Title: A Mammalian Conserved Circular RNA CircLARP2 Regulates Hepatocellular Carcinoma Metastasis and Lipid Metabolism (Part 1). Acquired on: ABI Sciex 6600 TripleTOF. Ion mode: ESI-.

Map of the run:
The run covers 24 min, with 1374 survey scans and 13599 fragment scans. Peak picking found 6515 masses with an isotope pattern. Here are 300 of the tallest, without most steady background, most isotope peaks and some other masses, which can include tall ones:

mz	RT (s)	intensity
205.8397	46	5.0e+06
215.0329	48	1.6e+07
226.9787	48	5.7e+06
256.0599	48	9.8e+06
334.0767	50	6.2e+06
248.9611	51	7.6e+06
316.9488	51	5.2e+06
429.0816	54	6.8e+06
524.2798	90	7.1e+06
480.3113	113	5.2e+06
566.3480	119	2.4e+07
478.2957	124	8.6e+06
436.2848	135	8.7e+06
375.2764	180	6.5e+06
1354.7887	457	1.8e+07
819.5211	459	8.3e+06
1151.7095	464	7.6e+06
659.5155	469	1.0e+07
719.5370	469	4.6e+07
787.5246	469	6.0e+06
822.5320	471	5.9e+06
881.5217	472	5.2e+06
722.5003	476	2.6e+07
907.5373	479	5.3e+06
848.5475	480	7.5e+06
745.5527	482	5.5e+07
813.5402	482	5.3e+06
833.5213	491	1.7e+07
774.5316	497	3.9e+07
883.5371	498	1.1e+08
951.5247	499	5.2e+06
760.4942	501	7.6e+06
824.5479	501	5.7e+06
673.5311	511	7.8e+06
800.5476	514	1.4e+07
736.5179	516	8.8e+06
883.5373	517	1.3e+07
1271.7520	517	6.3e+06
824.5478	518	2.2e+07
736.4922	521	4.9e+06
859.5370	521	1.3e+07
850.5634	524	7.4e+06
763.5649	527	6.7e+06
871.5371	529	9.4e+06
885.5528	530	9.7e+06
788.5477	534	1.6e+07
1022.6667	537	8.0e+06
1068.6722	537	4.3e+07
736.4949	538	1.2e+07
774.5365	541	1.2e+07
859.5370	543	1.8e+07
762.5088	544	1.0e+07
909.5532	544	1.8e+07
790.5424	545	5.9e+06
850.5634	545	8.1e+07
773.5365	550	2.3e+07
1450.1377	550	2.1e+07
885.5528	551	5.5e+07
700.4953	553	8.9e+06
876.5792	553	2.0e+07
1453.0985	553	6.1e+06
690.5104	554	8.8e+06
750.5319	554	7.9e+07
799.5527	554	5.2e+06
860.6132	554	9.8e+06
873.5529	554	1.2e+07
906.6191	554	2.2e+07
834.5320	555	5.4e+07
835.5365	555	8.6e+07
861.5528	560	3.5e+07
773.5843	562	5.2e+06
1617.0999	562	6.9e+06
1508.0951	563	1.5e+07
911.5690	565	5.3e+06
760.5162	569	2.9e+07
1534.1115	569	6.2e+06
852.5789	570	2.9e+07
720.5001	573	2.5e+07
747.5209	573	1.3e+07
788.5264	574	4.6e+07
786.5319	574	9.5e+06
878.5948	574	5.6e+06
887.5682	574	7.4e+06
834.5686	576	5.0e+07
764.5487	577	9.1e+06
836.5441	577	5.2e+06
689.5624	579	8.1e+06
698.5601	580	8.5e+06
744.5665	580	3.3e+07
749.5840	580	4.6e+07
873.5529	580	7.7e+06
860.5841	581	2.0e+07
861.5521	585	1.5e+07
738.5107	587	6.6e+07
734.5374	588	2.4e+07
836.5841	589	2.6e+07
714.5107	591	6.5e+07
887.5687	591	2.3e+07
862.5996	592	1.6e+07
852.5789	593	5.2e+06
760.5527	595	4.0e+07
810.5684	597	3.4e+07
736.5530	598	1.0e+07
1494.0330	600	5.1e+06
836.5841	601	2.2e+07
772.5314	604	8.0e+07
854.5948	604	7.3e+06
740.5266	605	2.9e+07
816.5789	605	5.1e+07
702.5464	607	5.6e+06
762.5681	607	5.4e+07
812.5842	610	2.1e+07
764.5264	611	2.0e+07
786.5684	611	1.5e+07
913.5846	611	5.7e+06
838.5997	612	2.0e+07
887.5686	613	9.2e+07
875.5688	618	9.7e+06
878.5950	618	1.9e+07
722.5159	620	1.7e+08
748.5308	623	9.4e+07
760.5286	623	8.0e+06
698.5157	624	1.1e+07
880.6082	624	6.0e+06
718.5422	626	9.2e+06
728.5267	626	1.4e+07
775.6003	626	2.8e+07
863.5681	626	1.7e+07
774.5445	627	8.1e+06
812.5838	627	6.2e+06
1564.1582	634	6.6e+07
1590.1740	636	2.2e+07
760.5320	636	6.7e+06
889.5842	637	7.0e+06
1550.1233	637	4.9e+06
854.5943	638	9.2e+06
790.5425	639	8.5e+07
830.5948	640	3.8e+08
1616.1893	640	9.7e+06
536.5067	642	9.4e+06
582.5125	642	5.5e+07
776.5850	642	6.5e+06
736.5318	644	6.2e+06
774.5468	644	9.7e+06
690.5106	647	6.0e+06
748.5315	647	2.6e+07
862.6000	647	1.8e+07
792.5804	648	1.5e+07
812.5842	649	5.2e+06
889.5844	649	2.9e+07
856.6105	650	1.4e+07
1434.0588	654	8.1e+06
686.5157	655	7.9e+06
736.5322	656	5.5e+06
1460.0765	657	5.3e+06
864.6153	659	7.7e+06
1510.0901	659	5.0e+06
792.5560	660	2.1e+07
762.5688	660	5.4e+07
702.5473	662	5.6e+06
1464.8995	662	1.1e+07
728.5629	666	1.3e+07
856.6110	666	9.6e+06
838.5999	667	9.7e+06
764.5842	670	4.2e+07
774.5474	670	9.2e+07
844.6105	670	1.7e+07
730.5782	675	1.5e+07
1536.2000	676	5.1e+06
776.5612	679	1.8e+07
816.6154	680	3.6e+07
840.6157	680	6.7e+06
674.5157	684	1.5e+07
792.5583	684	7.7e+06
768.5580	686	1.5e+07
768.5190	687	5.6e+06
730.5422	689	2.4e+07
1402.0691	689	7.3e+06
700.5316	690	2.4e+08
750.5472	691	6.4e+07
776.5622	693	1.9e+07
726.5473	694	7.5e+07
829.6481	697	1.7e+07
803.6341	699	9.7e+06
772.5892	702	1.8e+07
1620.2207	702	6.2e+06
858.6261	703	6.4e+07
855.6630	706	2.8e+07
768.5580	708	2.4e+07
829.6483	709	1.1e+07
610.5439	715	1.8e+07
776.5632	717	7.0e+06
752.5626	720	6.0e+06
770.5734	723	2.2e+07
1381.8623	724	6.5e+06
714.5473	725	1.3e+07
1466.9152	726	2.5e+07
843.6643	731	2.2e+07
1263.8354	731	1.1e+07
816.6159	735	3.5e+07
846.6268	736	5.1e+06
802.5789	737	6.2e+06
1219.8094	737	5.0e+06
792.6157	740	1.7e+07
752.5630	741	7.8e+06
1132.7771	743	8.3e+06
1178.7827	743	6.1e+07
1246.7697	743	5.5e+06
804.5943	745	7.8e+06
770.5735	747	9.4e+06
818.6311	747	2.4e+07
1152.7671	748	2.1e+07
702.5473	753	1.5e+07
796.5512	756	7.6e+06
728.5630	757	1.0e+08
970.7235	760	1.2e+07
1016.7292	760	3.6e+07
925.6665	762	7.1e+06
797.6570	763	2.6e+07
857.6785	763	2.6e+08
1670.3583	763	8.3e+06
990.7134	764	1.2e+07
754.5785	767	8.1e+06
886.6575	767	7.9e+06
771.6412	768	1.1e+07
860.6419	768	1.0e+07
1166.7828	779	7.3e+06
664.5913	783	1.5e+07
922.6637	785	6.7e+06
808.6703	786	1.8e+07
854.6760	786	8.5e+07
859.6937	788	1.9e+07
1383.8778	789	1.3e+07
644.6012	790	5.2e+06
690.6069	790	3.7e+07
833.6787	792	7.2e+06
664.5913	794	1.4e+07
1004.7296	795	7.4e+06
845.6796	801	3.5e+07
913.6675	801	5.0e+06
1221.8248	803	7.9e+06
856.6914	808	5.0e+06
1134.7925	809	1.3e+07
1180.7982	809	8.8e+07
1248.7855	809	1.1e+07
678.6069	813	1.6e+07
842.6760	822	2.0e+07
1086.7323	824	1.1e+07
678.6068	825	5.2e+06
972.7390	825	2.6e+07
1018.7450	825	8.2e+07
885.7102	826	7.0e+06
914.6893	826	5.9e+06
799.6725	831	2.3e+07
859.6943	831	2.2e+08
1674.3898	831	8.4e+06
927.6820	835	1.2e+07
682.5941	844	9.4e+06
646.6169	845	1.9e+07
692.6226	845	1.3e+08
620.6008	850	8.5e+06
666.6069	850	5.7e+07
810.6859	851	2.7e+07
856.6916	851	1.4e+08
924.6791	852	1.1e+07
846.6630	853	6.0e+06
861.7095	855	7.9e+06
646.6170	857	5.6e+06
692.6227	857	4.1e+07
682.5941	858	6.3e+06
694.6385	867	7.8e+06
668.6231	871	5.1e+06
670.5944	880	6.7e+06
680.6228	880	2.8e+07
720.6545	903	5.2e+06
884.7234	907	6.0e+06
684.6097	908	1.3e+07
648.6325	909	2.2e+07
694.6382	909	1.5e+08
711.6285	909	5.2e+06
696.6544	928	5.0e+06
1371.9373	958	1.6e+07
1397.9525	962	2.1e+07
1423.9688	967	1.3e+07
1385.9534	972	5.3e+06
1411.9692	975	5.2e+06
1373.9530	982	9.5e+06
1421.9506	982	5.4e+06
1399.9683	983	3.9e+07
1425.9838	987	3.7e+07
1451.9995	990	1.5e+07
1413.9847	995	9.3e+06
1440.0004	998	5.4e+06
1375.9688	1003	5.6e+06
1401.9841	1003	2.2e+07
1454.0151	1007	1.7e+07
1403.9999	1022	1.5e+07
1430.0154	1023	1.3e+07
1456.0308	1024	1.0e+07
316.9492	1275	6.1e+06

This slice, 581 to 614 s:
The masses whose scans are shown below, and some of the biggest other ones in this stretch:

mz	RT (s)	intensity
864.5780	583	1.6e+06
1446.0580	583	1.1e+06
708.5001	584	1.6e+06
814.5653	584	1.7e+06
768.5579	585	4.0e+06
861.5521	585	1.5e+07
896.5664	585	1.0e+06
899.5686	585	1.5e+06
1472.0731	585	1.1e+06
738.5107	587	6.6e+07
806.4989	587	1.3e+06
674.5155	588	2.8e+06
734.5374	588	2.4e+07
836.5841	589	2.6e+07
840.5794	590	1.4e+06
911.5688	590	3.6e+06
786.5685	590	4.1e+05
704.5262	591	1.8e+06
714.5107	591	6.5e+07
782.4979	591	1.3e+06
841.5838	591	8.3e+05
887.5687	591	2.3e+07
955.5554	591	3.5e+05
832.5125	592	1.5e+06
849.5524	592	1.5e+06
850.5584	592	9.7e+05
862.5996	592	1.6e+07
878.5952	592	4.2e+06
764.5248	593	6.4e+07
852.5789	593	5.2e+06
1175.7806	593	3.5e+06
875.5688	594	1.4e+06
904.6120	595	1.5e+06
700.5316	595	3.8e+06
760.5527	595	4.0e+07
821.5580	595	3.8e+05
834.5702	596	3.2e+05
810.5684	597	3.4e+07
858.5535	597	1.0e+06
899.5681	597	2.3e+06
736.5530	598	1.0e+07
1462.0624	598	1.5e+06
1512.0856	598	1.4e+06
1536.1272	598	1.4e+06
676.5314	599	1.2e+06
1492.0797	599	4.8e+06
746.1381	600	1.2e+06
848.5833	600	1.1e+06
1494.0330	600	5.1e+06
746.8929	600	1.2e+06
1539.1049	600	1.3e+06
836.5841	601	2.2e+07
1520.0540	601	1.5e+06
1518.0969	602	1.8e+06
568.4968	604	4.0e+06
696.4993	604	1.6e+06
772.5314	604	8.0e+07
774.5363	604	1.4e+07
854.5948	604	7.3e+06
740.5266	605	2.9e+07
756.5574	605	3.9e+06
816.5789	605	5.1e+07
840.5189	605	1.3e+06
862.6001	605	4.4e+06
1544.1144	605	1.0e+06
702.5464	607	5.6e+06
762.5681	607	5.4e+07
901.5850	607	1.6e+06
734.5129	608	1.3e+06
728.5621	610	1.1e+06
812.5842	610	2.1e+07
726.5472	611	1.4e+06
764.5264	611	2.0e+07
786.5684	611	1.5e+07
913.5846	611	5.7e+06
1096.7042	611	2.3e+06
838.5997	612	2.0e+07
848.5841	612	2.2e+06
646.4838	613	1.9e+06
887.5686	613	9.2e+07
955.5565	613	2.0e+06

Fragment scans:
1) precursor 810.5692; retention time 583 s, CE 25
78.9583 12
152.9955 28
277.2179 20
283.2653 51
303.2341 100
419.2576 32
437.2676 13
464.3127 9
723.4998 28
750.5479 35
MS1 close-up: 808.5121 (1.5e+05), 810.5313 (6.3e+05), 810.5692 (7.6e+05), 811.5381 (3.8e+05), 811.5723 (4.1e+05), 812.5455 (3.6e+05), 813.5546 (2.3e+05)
C45H81NO9P-; most likely C44H80NO7P as [M+HCOO]-. No structure assigned. Likely class: Glycerophospholipids. This scan alone may not settle the call.
Peak assignments:
  750.5479 C43H77NO7P- loss of C2H4O2
  723.4998 C41H72O8P- loss of C4H9NO
  437.2676 C21H42O7P-
  419.2576 C21H40O6P-
  303.2341 C20H31O2-
  283.2653 C18H35O2-
  277.2179 C18H29O2-
  152.9955 C3H6O5P-

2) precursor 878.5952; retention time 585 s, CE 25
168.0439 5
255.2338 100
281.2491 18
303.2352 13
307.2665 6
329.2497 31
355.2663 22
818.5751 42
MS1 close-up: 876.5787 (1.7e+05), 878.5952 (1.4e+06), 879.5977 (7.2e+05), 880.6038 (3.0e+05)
Level 3: PC 40:6 | C48H84NO8P | [M+HCOO]-.
Peak assignments:
  818.5751 C47H81NO8P- loss of C2H4O2
  355.2663 C24H35O2-
  329.2497 C22H33O2-
  281.2491 C18H33O2-
  255.2338 C16H31O2-
  168.0439 C4H11NO4P-

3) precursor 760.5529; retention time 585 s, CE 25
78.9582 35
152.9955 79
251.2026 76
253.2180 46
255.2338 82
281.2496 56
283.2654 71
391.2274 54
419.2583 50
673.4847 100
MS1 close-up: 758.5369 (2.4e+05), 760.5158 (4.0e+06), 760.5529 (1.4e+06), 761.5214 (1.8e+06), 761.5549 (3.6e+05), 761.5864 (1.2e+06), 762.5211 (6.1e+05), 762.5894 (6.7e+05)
Ion formula probably C41H79NO9P-. The spectrum may be mixed.
Peak assignments:
  673.4847 C37H70O8P- loss of C4H9NO
  419.2583 C21H40O6P-
  391.2274 C19H36O6P-
  283.2654 C18H35O2-
  281.2496 C18H33O2-
  255.2338 C16H31O2-
  253.2180 C16H29O2-
  251.2026 C16H27O2-
  152.9955 C3H6O5P-

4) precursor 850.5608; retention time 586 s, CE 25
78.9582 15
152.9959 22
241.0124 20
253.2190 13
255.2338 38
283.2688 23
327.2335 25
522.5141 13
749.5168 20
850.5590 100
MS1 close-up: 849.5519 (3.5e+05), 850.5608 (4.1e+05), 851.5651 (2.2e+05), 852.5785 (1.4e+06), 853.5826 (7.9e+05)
Ion formula probably C47H81NO10P-. Likely class: Glycerophospholipids. This scan alone may not settle the call.
Peak assignments:
  850.5590 C47H81NO10P- (precursor)
  327.2335 C22H31O2-
  255.2338 C16H31O2-
  253.2190 C16H29O2-
  241.0124 C6H10O8P-
  152.9959 C3H6O5P-

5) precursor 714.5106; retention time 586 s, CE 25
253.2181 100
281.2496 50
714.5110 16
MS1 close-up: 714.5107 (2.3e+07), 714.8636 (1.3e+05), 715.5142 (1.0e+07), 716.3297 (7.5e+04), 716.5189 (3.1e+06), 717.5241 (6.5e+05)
Lipid: PE 16:1_18:1 (C39H74NO8P, [M-H]-).
Peak assignments:
  714.5110 C39H73NO8P- (precursor)
  281.2496 C18H33O2-
  253.2181 C16H29O2-

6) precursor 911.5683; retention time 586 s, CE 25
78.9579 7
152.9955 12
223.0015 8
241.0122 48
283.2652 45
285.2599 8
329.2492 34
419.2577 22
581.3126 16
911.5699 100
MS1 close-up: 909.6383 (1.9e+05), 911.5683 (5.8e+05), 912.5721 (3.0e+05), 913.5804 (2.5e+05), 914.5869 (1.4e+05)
Lipid: PI 18:0_22:5 (C49H85O13P, [M-H]-).
Peak assignments:
  911.5699 C49H84O13P- (precursor)
  581.3126 C27H50O11P-
  419.2577 C21H40O6P-
  329.2492 C22H33O2-
  285.2599 C21H33-
  283.2652 C18H35O2-
  241.0122 C6H10O8P-
  223.0015 C6H8O7P-
  152.9955 C3H6O5P-

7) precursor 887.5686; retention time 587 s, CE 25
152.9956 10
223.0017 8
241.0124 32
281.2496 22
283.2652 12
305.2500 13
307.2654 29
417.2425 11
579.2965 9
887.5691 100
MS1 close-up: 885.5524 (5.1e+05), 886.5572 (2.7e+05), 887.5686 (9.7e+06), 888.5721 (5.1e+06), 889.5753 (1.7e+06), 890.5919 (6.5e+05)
[M-H]- of PI 38:3, C47H85O13P (rule-based lipid annotation).
Peak assignments:
  887.5691 C47H84O13P- (precursor)
  579.2965 C27H48O11P-
  417.2425 C21H38O6P-
  307.2654 C20H35O2-
  305.2500 C20H33O2-
  283.2652 C18H35O2-
  281.2496 C18H33O2-
  241.0124 C6H10O8P-
  223.0017 C6H8O7P-
  152.9956 C3H6O5P-

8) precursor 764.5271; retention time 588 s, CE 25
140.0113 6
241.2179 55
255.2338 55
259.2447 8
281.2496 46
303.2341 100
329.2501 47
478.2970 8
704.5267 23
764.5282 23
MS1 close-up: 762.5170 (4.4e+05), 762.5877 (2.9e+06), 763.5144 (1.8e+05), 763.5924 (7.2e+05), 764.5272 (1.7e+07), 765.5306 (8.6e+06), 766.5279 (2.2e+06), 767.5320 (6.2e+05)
Level 3: PE 38:5 | C43H76NO8P | [M-H]-. Sum composition; the individual chains are not resolved.
Peak assignments:
  764.5282 C43H75NO8P- (precursor)
  329.2501 C22H33O2-
  303.2341 C20H31O2-
  281.2496 C18H33O2-
  259.2447 C19H31-
  255.2338 C16H31O2-
  241.2179 C15H29O2-
  140.0113 C2H7NO4P-

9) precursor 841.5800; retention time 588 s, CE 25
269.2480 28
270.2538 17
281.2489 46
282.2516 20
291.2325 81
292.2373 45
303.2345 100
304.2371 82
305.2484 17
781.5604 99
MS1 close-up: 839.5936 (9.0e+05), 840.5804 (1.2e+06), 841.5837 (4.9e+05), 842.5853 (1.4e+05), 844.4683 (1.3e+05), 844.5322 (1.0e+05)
The ion is C46H83NO10P-. What was isolated is the M+1 isotope of that ion.

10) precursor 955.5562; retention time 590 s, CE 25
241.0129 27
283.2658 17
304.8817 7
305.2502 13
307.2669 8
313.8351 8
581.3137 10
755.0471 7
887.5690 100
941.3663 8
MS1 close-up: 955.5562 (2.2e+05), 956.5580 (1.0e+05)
Comes out with scan 7, and together they fit one molecule, C47H85O13P, as [M-H]- there and [M-H+HCOONa]- here. The ion is then C48H85NaO15P-.
Peak assignments:
  887.5690 C47H84O13P- loss of CHNaO2
  305.2502 C20H33O2-
  283.2658 C18H35O2-

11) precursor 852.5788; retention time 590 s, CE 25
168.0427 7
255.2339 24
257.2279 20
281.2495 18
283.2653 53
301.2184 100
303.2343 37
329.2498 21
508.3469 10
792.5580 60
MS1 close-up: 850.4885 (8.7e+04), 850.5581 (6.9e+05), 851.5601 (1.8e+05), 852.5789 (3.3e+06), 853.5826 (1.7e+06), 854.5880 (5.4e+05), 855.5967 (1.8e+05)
[M+HCOO]- of PC 38:5, C46H82NO8P (rule-based lipid annotation). Only the total of carbons and double bonds is known.
Peak assignments:
  792.5580 C45H79NO8P- loss of C2H4O2
  329.2498 C22H33O2-
  303.2343 C20H31O2-
  301.2184 C20H29O2-
  283.2653 C18H35O2-
  281.2495 C18H33O2-
  257.2279 C19H29-
  255.2339 C16H31O2-
  168.0427 C4H11NO4P-

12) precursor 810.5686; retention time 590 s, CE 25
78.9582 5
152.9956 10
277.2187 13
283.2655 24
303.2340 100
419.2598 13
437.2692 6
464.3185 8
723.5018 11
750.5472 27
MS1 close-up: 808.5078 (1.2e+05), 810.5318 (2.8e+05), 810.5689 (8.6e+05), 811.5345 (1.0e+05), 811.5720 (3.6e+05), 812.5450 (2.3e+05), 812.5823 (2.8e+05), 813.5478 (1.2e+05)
C45H81NO9P-; most likely C44H80NO7P as [M+HCOO]-. No structure assigned. Likely class: Glycerophospholipids.
Peak assignments:
  750.5472 C43H77NO7P- loss of C2H4O2
  723.5018 C44H70NO5P-•
  437.2692 C21H42O7P-
  419.2598 C28H35O3-
  303.2340 C20H31O2-
  283.2655 C18H35O2-
  277.2187 C18H29O2-
  152.9956 C3H6O5P-

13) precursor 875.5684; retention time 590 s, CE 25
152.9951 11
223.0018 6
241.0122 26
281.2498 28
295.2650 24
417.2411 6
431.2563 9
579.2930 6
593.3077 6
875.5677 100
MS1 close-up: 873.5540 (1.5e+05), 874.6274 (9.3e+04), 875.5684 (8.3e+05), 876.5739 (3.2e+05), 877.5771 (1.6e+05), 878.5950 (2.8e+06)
[M-H]- of PI 18:1_19:1, C46H85O13P (rule-based lipid annotation).
Peak assignments:
  875.5677 C46H84O13P- (precursor)
  295.2650 C19H35O2-
  281.2498 C18H33O2-
  241.0122 C6H10O8P-
  223.0018 C6H8O7P-

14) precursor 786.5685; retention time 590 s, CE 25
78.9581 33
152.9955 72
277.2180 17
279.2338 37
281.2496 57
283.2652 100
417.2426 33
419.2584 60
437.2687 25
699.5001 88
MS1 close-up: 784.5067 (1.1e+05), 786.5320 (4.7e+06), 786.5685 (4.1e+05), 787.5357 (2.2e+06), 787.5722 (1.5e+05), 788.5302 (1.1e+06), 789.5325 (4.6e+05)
C43H81NO9P-; most likely C43H82NO9P as [M-H]-. No structure assigned. The spectrum may be mixed.
Peak assignments:
  699.5001 C39H72O8P- loss of C4H9NO
  437.2687 C21H42O7P-
  419.2584 C21H40O6P-
  417.2426 C21H38O6P-
  283.2652 C18H35O2-
  281.2496 C18H33O2-
  279.2338 C18H31O2-
  277.2180 C18H29O2-
  152.9955 C3H6O5P-

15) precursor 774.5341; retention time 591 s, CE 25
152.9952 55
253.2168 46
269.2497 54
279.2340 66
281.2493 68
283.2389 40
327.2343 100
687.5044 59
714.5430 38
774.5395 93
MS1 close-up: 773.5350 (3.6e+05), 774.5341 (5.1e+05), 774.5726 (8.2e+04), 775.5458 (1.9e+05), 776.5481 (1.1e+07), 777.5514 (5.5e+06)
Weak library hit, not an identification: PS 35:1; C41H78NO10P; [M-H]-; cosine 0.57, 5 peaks.

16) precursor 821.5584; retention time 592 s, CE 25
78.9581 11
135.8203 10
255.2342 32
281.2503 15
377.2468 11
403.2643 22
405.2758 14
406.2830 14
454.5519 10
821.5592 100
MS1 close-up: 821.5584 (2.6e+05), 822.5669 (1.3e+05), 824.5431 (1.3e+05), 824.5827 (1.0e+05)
Ion formula probably C46H79NO9P-. What was isolated is the M+1 isotope of that ion.

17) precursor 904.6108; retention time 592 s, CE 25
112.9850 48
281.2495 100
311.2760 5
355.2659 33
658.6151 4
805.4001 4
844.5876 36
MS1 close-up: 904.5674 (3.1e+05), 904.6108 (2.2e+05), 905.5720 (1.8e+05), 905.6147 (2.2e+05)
C51H87NO10P-; most likely C50H86NO8P as [M+HCOO]-. No structure assigned. Likely class: Glycerophospholipids.
Peak assignments:
  844.5876 C49H83NO8P- loss of C2H4O2
  658.6151 C43H80NO3-
  355.2659 C24H35O2-
  311.2760 C23H35-
  281.2495 C18H33O2-

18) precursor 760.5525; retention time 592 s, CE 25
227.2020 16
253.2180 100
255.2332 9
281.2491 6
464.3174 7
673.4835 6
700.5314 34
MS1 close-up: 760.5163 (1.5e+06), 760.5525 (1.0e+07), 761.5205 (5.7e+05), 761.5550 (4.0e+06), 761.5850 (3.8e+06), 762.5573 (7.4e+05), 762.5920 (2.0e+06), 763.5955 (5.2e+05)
C41H79NO9P-; most likely C40H78NO7P as [M+HCOO]-. No structure assigned. Likely class: Glycerophospholipids.
Peak assignments:
  700.5314 C39H75NO7P- loss of C2H4O2
  673.4835 C37H70O8P- loss of C4H9NO
  281.2491 C18H33O2-
  255.2332 C16H31O2-
  253.2180 C16H29O2-
  227.2020 C14H27O2-

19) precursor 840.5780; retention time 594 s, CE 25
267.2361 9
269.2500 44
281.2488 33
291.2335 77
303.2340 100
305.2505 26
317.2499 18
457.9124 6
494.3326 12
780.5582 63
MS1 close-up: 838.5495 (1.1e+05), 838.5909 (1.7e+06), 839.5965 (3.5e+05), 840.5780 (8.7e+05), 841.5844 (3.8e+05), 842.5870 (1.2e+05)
[M+HCOO]- of PC 37:4, C45H82NO8P (rule-based lipid annotation). Only the total of carbons and double bonds is known.
Peak assignments:
  780.5582 C44H79NO8P- loss of C2H4O2
  317.2499 C21H33O2-
  305.2505 C20H33O2-
  303.2340 C20H31O2-
  291.2335 C19H31O2-
  281.2488 C18H33O2-
  269.2500 C17H33O2-

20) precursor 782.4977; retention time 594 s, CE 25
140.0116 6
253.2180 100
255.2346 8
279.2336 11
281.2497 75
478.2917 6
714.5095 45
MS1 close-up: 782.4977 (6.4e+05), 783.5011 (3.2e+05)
Appears at about the same time as scan 5, and the two masses fit one molecule, C39H74NO8P, as [M-H]- there and [M-H+HCOONa]- here. Probably PE 34:2, C39H74NO8P, as [M-H+HCOONa]-. This ion alone may not settle the call.
Peak assignments:
  478.2917 C21H46NNaO7P-
  281.2497 C18H33O2-
  279.2336 C18H31O2-
  255.2346 C16H31O2-
  253.2180 C16H29O2-

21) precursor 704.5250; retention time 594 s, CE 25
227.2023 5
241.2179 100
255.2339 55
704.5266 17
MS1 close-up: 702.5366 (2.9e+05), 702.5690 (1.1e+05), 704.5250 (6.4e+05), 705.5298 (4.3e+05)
C38H75NO8P-; most likely C38H76NO8P as [M-H]-. No structure assigned. Likely class: Glycerophospholipids.
Structure candidates for C38H76NO8P [M-H]-, most likely first:
  PE-NMe2(16:0/15:0), CCCCCCCCCCCCCCCC(=O)OCC(COP(=O)(O)OCCN(C)C)OC(=O)CCCCCCCCCCCCCC 0.13
  not listed 0.87
Peak assignments:
  704.5266 C38H75NO8P- (precursor)
  255.2339 C16H31O2-
  241.2179 C15H29O2-
  227.2023 C14H27O2-

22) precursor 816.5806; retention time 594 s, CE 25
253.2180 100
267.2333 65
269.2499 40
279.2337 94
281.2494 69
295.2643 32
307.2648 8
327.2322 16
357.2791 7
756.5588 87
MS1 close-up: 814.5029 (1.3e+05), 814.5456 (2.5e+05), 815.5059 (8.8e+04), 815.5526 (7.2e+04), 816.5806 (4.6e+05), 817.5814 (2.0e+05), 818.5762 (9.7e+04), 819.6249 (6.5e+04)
[M+HCOO]- of PC 35:2, C43H82NO8P (rule-based lipid annotation).
Peak assignments:
  756.5588 C42H79NO8P- loss of C2H4O2
  327.2322 C15H36O5P-
  307.2648 C20H35O2-
  295.2643 C19H35O2-
  281.2494 C18H33O2-
  279.2337 C18H31O2-
  269.2499 C17H33O2-
  267.2333 C17H31O2-
  253.2180 C16H29O2-

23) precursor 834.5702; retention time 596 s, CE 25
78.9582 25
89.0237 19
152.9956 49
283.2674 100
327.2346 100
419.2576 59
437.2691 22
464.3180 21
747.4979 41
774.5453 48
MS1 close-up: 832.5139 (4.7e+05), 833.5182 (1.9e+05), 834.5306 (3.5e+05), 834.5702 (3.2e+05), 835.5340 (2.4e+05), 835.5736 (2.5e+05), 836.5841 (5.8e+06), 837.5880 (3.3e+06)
The ion is C47H81NO9P-. Likely class: Glycerophospholipids. The spectrum may be mixed.
Peak assignments:
  774.5453 C45H77NO7P- loss of C2H4O2
  747.4979 C43H72O8P- loss of C4H9NO
  464.3180 C30H42NO3-
  437.2691 C21H42O7P-
  419.2576 C21H40O6P-
  327.2346 C22H31O2-
  152.9956 C3H6O5P-

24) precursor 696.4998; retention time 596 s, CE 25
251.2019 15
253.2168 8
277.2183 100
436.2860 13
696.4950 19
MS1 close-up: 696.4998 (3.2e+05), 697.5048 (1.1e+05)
C39H71NO7P-; most likely C39H72NO7P as [M-H]-. No structure assigned. Likely class: Glycerophospholipids.
Peak assignments:
  696.4950 C39H71NO7P- (precursor)
  277.2183 C18H29O2-
  251.2019 C16H27O2-

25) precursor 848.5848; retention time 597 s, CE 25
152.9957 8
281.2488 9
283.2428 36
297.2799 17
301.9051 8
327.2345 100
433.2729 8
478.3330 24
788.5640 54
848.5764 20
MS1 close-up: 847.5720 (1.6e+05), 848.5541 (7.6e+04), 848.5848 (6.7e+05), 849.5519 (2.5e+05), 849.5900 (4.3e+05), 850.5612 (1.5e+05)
C48H83NO9P-; most likely C47H82NO7P as [M+HCOO]-. No structure assigned. Likely class: Glycerophospholipids.
Peak assignments:
  848.5764 C48H83NO9P- (precursor)
  788.5640 C46H79NO7P- loss of C2H4O2
  433.2729 C22H42O6P-
  327.2345 C22H31O2-
  297.2799 C19H37O2-
  281.2488 C18H33O2-
  152.9957 C3H6O5P-

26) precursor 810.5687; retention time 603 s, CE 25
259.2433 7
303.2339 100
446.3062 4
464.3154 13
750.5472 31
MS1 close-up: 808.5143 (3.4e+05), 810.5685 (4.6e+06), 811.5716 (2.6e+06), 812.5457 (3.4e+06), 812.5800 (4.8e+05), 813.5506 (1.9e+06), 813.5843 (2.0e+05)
A weak lead: PC O-36:5, C44H80NO7P, [M+HCOO]-.
Peak assignments:
  750.5472 C43H77NO7P- loss of C2H4O2
  464.3154 C23H47NO6P-
  446.3062 C23H45NO5P-
  303.2339 C20H31O2-
  259.2433 C19H31-

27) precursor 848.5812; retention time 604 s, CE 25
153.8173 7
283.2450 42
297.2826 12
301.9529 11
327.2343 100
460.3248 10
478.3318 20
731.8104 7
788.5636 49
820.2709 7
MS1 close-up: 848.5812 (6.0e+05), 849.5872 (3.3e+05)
C48H83NO9P-; most likely C47H82NO7P as [M+HCOO]-. No structure assigned. Likely class: Glycerophospholipids.
Peak assignments:
  788.5636 C46H79NO7P- loss of C2H4O2
  478.3318 C24H49NO6P-
  460.3248 C31H42NO2-
  327.2343 C22H31O2-

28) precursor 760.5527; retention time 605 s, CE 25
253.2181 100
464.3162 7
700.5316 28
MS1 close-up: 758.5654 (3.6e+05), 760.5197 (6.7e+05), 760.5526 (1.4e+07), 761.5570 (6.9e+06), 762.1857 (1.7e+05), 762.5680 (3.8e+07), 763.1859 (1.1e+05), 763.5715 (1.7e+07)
A weak lead: PC O-32:2, C40H78NO7P, [M+HCOO]-.
Peak assignments:
  700.5316 C39H75NO7P- loss of C2H4O2
  464.3162 C23H47NO6P-
  253.2181 C16H29O2-

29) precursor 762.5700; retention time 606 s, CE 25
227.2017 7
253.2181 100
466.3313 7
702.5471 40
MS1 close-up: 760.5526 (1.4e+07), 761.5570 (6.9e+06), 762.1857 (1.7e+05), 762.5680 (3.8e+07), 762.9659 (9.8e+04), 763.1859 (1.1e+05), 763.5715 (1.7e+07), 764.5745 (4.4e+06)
A weak lead: PC O-32:1, C40H80NO7P, [M+HCOO]-.
Peak assignments:
  702.5471 C39H77NO7P- loss of C2H4O2
  466.3313 C23H49NO6P-
  253.2181 C16H29O2-
  227.2017 C14H27O2-

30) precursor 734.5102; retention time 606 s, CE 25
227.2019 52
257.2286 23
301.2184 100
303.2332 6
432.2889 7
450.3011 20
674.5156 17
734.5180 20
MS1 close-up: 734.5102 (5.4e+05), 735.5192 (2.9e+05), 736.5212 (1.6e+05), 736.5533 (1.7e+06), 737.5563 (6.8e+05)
No annotation.

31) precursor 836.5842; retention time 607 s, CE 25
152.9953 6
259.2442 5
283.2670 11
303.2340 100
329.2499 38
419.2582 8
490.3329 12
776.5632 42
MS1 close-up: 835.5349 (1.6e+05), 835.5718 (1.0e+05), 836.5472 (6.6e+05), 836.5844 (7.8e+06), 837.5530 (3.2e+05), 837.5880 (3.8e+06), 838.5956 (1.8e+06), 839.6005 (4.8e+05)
A weak lead: PC O-38:6, C46H82NO7P, [M+HCOO]-.
Peak assignments:
  776.5632 C45H79NO7P- loss of C2H4O2
  490.3329 C25H49NO6P-
  419.2582 C21H40O6P-
  329.2499 C22H33O2-
  303.2340 C20H31O2-
  259.2442 C19H31-
  152.9953 C3H6O5P-

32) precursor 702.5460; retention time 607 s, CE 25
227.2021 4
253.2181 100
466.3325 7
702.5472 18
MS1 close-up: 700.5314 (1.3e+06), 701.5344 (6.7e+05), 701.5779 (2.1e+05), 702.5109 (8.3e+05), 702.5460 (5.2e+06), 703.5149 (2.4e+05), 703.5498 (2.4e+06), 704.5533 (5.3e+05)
Comes out with scan 29, which has this ion among its fragments, so it may be a piece broken off in the ion source. Going by this scan only: C39H77NO7P-; most likely C39H78NO7P as [M-H]-. No structure assigned. Likely class: Glycerophospholipids.
Peak assignments:
  702.5472 C39H77NO7P- (precursor)
  466.3325 C23H49NO6P-
  253.2181 C16H29O2-
  227.2021 C14H27O2-

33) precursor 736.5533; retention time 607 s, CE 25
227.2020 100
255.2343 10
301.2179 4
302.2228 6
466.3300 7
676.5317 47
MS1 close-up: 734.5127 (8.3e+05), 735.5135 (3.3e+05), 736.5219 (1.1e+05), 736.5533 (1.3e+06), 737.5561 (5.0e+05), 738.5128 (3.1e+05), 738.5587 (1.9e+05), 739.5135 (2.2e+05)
Probably PC O-30:0, C38H78NO7P, as [M+HCOO]-.
Peak assignments:
  676.5317 C37H75NO7P- loss of C2H4O2
  301.2179 C20H29O2-
  255.2343 C16H31O2-
  227.2020 C14H27O2-

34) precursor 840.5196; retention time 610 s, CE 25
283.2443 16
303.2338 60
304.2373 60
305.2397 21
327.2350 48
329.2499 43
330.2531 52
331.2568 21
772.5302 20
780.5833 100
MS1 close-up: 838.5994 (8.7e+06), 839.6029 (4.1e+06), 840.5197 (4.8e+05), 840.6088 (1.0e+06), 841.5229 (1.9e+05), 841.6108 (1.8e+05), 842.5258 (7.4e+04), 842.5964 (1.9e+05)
The ion is C46H76NNaO9P-. Likely class: Glycerophospholipids. This ion alone may not settle the call. The spectrum may be mixed.
Peak assignments:
  329.2499 C22H33O2-
  303.2338 C20H31O2-
  283.2443 C21H31-

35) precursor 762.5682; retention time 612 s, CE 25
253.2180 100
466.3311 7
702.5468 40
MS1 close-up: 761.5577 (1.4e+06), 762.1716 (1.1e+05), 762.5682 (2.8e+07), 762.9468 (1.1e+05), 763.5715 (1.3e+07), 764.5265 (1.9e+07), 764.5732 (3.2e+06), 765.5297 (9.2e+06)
A weak lead: PC O-32:1, C40H80NO7P, [M+HCOO]-.
Peak assignments:
  702.5468 C39H77NO7P- loss of C2H4O2
  466.3311 C23H49NO6P-
  253.2180 C16H29O2-

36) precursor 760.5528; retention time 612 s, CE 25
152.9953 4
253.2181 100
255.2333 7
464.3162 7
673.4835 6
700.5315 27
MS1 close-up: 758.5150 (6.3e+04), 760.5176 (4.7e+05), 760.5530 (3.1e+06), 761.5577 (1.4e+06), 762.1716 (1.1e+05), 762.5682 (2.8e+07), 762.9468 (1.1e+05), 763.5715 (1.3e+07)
C41H79NO9P-; most likely C40H78NO7P as [M+HCOO]-. No structure assigned. Likely class: Glycerophospholipids.
Peak assignments:
  700.5315 C39H75NO7P- loss of C2H4O2
  673.4835 C37H70O8P- loss of C4H9NO
  464.3162 C23H47NO6P-
  255.2333 C16H31O2-
  253.2181 C16H29O2-
  152.9953 C3H6O5P-

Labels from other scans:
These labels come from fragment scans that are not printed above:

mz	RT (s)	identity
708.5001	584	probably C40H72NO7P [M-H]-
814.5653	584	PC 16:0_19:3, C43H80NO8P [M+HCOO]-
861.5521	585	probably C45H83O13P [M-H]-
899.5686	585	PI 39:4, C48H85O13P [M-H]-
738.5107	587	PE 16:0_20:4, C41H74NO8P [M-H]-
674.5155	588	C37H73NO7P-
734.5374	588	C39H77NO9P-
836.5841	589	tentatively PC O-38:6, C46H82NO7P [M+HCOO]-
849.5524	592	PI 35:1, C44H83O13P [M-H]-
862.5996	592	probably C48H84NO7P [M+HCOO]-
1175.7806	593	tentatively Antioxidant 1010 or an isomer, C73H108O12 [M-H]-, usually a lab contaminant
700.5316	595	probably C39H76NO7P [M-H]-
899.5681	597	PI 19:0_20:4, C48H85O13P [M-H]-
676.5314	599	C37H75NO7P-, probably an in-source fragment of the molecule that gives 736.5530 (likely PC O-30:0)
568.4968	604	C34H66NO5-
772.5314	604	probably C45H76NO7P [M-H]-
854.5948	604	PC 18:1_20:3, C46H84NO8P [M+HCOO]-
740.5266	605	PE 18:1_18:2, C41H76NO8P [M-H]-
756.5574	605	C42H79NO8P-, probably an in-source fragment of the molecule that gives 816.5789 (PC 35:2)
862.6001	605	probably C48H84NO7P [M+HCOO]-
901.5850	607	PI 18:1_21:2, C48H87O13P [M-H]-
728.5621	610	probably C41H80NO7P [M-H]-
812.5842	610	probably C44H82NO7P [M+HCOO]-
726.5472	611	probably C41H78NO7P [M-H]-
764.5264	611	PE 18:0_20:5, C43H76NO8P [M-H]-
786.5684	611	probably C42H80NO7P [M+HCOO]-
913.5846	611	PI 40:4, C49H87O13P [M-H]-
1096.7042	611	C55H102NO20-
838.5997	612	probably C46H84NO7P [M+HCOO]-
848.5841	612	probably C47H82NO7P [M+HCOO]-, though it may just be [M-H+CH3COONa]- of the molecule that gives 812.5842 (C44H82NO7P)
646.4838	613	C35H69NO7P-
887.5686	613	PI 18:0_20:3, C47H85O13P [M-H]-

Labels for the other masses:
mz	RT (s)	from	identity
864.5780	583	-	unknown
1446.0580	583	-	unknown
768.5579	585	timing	probably [M-H]- of the molecule that gives 814.5653 (PC 16:0_19:3)
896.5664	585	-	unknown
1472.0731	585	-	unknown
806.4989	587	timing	probably [M-H+HCOONa]- of the molecule that gives 738.5107 (PE 16:0_20:4)
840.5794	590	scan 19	PC 37:4, C45H82NO8P [M+HCOO]-
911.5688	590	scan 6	PI 18:0_22:5, C49H85O13P [M-H]-
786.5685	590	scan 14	probably C43H82NO9P [M-H]- (the spectrum may be mixed)
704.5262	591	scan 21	probably C38H76NO8P [M-H]-
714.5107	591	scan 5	PE 16:1_18:1, C39H74NO8P [M-H]-
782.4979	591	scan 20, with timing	probably [M-H+HCOONa]- of the molecule that gives 714.5107 (PE 16:1_18:1)
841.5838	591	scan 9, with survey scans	probably an isotope peak of 840.5794
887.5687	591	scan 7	PI 38:3, C47H85O13P [M-H]-
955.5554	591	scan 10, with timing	probably [M-H+HCOONa]- of the molecule that gives 887.5687 (PI 38:3)
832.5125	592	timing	probably [M-H+HCOONa]- of the molecule that gives 764.5248 (PE 38:5)
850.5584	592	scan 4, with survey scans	probably an isotope peak of 849.5524, and not the ion that its scan alone suggests
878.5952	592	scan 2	PC 40:6, C48H84NO8P [M+HCOO]-
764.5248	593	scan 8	PE 38:5, C43H76NO8P [M-H]-
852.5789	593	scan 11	PC 38:5, C46H82NO8P [M+HCOO]-
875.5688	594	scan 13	PI 18:1_19:1, C46H85O13P [M-H]-
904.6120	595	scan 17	probably C50H86NO8P [M+HCOO]-
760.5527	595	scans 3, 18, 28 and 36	tentatively PC O-32:2, C40H78NO7P [M+HCOO]-
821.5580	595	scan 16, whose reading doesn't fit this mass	unknown
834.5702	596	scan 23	C47H81NO9P- (the spectrum may be mixed)
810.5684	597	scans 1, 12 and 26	tentatively PC O-36:5, C44H80NO7P [M+HCOO]-
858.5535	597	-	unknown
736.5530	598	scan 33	likely PC O-30:0, C38H78NO7P [M+HCOO]-
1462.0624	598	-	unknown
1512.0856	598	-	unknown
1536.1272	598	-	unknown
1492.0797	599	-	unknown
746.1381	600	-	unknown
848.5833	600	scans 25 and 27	probably C47H82NO7P [M+HCOO]-
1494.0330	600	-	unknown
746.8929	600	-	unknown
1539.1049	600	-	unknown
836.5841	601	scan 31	tentatively PC O-38:6, C46H82NO7P [M+HCOO]-
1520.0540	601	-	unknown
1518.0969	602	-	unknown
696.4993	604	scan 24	probably C39H72NO7P [M-H]-
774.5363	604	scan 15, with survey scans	probably an isotope peak of 772.5314
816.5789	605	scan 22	PC 35:2, C43H82NO8P [M+HCOO]-
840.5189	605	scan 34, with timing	probably [M-H+HCOONa]- of the molecule that gives 772.5314 (C45H76NO7P)
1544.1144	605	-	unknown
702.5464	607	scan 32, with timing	C39H77NO7P-, probably an in-source fragment of the molecule that gives 762.5681 (tentatively PC O-32:1)
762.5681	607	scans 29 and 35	tentatively PC O-32:1, C40H80NO7P [M+HCOO]-
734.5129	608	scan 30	unknown
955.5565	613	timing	probably [M-H+HCOONa]- of the molecule that gives 887.5686 (PI 18:0_20:3)

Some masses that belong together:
- At 584 s, 2 masses probably come from one molecule, PC 16:0_19:3 (C43H80NO8P): 814.5653 [M+HCOO]- and 768.5579 [M-H]-.
- At 587 s, 2 masses probably come from one molecule, PE 16:0_20:4 (C41H74NO8P): 738.5107 [M-H]- and 806.4989 [M-H+HCOONa]-.
- At 591 s, 2 masses probably come from one molecule, PE 16:1_18:1 (C39H74NO8P): 714.5107 [M-H]- and 782.4979 [M-H+HCOONa]-.
- At 591 s, 2 masses probably come from one molecule, PI 38:3 (C47H85O13P): 887.5687 [M-H]- and 955.5554 [M-H+HCOONa]-.
- At 593 s, 2 masses probably come from one molecule, PE 38:5 (C43H76NO8P): 764.5248 [M-H]- and 832.5125 [M-H+HCOONa]-.
- At 598 s, 2 masses probably come from one molecule, likely PC O-30:0 (C38H78NO7P): 736.5530 [M+HCOO]- and 676.5314 fragment.
- At 604 s, 2 masses probably come from one molecule, C45H76NO7P: 772.5314 [M-H]- and 840.5189 [M-H+HCOONa]-.
- At 605 s, 2 masses probably come from one molecule, PC 35:2 (C43H82NO8P): 816.5789 [M+HCOO]- and 756.5574 fragment.
- At 607 s, 2 masses probably come from one molecule, tentatively PC O-32:1 (C40H80NO7P): 762.5681 [M+HCOO]- and 702.5464 fragment.
- At 613 s, 2 masses probably come from one molecule, PI 18:0_20:3 (C47H85O13P): 887.5686 [M-H]- and 955.5565 [M-H+HCOONa]-.